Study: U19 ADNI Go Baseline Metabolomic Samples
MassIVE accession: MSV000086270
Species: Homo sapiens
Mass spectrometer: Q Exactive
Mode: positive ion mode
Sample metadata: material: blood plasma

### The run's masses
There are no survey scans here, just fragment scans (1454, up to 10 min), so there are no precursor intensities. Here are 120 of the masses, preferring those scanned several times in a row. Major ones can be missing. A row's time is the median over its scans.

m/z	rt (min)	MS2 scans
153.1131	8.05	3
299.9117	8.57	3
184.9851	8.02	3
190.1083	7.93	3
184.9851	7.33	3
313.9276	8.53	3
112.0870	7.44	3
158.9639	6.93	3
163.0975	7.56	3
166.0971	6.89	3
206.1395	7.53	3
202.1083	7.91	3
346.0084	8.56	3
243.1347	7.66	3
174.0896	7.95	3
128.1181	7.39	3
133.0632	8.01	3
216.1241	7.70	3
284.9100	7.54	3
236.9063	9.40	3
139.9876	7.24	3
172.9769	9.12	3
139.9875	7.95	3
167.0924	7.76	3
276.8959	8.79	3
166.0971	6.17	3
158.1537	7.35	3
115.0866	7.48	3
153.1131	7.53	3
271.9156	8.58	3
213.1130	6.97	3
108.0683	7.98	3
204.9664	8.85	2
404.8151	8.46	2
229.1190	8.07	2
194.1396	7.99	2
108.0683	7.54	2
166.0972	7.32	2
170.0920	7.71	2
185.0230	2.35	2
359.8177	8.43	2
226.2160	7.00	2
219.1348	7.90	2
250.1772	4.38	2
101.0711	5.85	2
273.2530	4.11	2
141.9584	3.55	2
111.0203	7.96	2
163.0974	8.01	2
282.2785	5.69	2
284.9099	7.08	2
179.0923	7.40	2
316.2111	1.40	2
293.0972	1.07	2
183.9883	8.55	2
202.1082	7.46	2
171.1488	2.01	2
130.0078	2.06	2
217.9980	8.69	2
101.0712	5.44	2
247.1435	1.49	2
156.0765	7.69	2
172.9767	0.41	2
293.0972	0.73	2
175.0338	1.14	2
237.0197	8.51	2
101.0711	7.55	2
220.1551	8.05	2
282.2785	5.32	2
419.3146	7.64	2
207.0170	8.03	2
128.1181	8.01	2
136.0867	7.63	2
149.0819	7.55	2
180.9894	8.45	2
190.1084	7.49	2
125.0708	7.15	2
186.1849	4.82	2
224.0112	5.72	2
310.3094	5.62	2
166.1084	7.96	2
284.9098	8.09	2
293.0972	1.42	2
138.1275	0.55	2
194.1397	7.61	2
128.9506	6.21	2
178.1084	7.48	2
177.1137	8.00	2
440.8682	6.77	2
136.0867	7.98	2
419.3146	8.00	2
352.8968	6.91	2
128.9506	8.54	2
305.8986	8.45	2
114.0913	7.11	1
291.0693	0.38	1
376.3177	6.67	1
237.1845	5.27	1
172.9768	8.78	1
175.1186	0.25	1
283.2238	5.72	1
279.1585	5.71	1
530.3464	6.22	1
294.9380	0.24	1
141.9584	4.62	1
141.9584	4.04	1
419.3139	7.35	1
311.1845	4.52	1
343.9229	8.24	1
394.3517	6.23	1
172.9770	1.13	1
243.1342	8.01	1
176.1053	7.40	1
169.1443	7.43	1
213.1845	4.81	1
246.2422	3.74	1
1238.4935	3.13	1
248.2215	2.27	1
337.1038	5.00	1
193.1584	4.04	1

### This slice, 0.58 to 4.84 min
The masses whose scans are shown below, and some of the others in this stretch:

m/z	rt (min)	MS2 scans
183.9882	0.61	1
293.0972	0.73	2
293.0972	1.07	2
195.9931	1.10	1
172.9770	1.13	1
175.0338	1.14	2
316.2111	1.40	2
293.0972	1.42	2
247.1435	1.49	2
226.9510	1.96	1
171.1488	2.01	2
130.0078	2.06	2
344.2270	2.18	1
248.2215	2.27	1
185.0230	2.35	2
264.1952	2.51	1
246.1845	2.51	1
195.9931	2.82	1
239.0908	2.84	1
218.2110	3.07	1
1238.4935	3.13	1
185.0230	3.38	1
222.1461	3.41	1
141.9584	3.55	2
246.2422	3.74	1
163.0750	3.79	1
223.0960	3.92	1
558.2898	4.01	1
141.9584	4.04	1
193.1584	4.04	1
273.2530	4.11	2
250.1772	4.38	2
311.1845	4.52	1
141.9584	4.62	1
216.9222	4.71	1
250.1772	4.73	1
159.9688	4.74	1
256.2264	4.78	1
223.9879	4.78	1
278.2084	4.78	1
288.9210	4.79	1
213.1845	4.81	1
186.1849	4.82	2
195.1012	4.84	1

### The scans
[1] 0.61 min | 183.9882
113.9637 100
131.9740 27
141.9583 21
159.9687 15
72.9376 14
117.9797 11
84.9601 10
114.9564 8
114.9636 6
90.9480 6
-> Likely inorganic or metal-containing ion.

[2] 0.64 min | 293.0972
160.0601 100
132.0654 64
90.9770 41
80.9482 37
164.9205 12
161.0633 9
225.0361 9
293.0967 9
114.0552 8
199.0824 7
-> [M+H]+ of C10H16N2O8, probably EDTA, O=C(O)CN(CCN(CC(=O)O)CC(=O)O)CC(=O)O. Likely class: Carboxylic acids and derivatives. This scan alone may not settle the call.
Fragment ions: 293.0967 = C10H17N2O8+ (precursor); 225.0361 = C5H9N2O8+; 160.0601 = C6H10NO4+; 132.0654 = C5H10NO3+; 114.0552 = C5H8NO2+
Candidates for C10H16N2O8 [M+H]+, with the chance of each: EDTA, O=C(O)CN(CCN(CC(=O)O)CC(=O)O)CC(=O)O (0.88); other (0.12)

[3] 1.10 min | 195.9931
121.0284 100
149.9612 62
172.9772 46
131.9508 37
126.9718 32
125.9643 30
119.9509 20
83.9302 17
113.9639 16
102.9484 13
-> Likely inorganic or metal-containing ion.

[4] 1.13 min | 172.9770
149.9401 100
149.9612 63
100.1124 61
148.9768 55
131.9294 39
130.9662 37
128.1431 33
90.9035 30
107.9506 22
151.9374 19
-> Likely inorganic or metal-containing ion.

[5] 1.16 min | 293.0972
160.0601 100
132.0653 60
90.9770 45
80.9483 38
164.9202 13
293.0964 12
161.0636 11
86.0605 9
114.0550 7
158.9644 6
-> [M+H]+ of C10H16N2O8, probably EDTA, O=C(O)CN(CCN(CC(=O)O)CC(=O)O)CC(=O)O. Likely class: Carboxylic acids and derivatives. This scan alone may not settle the call.
Fragment ions: 293.0964 = C10H17N2O8+ (precursor); 160.0601 = C6H10NO4+; 132.0653 = C5H10NO3+; 114.0550 = C5H8NO2+; 86.0605 = C4H8NO+
Candidates for C10H16N2O8 [M+H]+, with the chance of each: EDTA, O=C(O)CN(CCN(CC(=O)O)CC(=O)O)CC(=O)O (0.88); other (0.12)

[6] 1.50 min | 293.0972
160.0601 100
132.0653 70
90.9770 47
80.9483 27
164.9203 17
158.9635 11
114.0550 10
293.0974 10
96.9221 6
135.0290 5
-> [M+H]+ of C10H16N2O8, probably EDTA, O=C(O)CN(CCN(CC(=O)O)CC(=O)O)CC(=O)O.
Fragment ions: 293.0974 = C10H17N2O8+ (precursor); 160.0601 = C6H10NO4+; 135.0290 = C4H7O5+; 132.0653 = C5H10NO3+; 114.0550 = C5H8NO2+
Candidates for C10H16N2O8 [M+H]+, with the chance of each: EDTA, O=C(O)CN(CCN(CC(=O)O)CC(=O)O)CC(=O)O (0.89); other (0.11)

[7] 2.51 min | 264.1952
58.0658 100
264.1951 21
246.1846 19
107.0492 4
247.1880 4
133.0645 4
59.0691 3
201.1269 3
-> Level 2: Desvenlafaxine | C16H25NO2 | [M+H]+ | CN(C)CC(c1ccc(O)cc1)C1(O)CCCCC1. Compound class: Organooxygen compounds.
Fragment ions: 264.1951 = C16H26NO2+ (precursor); 246.1846 = C16H24NO+; 201.1269 = C14H17O+; 133.0645 = C9H9O+; 107.0492 = C7H7O+; 58.0658 = C3H8N+ dimethyliminium

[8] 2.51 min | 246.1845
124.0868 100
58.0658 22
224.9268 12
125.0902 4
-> Elutes with scan 7, and together they fit one molecule, C16H25NO2, as [M+H]+ there and [M+H-H2O]+ here. The ion is then C16H24NO+.

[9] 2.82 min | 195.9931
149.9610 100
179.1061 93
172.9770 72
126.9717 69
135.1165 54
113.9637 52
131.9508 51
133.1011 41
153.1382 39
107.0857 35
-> Likely inorganic or metal-containing ion.

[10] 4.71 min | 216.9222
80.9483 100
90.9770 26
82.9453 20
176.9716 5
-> Reads as salt cluster ion (C2O2ClF3Na3+).

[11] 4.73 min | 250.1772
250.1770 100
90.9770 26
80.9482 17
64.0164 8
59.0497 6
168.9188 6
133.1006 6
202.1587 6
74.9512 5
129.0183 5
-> The ion is C13H25NNaO2+. Another ion of the same compound would help confirm this.

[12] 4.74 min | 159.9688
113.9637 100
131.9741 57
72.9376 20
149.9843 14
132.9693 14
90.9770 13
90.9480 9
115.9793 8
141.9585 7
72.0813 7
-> Likely inorganic or metal-containing ion.

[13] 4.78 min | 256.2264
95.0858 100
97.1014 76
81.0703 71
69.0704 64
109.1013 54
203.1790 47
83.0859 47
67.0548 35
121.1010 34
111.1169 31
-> Likely formula C15H26O2 ([M+NH4]+, ion C15H30NO2+).
Fragment ions: 203.1790 = C15H23+; 121.1010 = C9H13+; 111.1169 = C8H15+; 109.1013 = C8H13+; 97.1014 = C7H13+; 95.0858 = C7H11+; 83.0859 = C6H11+; 81.0703 = C6H9+; 69.0704 = C5H9+; 67.0548 = C5H7+

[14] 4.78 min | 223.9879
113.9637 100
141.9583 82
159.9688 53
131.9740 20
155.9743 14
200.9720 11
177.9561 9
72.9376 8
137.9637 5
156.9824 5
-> Likely inorganic or metal-containing ion.

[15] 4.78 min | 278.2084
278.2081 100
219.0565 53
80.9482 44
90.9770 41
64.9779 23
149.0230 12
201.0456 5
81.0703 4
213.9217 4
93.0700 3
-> The ion is C15H29NNaO2+. Another ion of the same compound would help confirm this. Much of the strong signal is not assigned to this ion.

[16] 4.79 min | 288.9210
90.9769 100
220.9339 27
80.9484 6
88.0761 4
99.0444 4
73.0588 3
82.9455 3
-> Likely inorganic or metal-containing ion.

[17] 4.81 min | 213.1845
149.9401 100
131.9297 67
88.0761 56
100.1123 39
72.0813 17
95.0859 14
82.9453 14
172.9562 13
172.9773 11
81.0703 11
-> Small ions: 95.0859 C7H11+, 81.0703 C6H9+.

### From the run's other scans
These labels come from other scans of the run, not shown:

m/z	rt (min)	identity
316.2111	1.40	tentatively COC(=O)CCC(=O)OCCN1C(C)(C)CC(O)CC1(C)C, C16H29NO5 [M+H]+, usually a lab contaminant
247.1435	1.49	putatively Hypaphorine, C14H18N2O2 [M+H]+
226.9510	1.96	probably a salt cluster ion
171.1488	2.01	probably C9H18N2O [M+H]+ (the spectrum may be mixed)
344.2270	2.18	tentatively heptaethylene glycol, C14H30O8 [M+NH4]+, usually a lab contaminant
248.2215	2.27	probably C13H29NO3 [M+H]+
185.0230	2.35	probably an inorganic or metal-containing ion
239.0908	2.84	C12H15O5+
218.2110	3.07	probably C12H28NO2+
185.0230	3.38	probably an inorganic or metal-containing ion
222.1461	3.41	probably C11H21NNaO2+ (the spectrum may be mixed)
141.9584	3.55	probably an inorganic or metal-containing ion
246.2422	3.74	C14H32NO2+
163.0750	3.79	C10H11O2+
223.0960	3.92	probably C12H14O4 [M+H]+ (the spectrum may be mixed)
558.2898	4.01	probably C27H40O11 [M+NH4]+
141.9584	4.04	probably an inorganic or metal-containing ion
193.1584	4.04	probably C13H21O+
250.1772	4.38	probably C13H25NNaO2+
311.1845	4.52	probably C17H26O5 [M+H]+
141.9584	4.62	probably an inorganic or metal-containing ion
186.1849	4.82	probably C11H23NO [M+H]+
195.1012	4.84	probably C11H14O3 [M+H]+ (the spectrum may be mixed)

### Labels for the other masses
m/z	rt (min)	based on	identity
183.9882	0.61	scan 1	probably an inorganic or metal-containing ion
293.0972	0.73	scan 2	likely EDTA, C10H16N2O8 [M+H]+, usually a lab contaminant
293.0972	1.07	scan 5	likely EDTA, C10H16N2O8 [M+H]+, usually a lab contaminant
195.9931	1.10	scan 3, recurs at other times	probably an inorganic or metal-containing ion (perhaps background, or a peak's tail)
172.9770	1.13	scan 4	probably an inorganic or metal-containing ion
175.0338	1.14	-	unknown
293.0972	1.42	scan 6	likely EDTA, C10H16N2O8 [M+H]+, usually a lab contaminant
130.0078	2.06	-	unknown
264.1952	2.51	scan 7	putatively Desvenlafaxine, C16H25NO2 [M+H]+
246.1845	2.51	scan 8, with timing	probably [M+H-H2O]+ of the molecule that gives 264.1952 (putatively Desvenlafaxine)
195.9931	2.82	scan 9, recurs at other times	probably an inorganic or metal-containing ion (perhaps background, or a peak's tail)
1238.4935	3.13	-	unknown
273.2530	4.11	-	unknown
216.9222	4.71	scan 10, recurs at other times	probably a salt cluster ion (perhaps background, or a peak's tail)
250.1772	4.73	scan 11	probably C13H25NNaO2+
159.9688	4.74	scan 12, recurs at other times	probably an inorganic or metal-containing ion (perhaps background, or a peak's tail)
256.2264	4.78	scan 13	probably C15H26O2 [M+NH4]+
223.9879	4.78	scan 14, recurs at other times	probably an inorganic or metal-containing ion (perhaps background, or a peak's tail)
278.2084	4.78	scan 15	probably C15H29NNaO2+ (the spectrum may be mixed)
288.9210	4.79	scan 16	probably an inorganic or metal-containing ion
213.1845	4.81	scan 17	unknown

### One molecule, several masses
- At 2.51 min, 2 masses probably come from one molecule, putatively Desvenlafaxine (C16H25NO2): 264.1952 [M+H]+ and 246.1845 [M+H-H2O]+.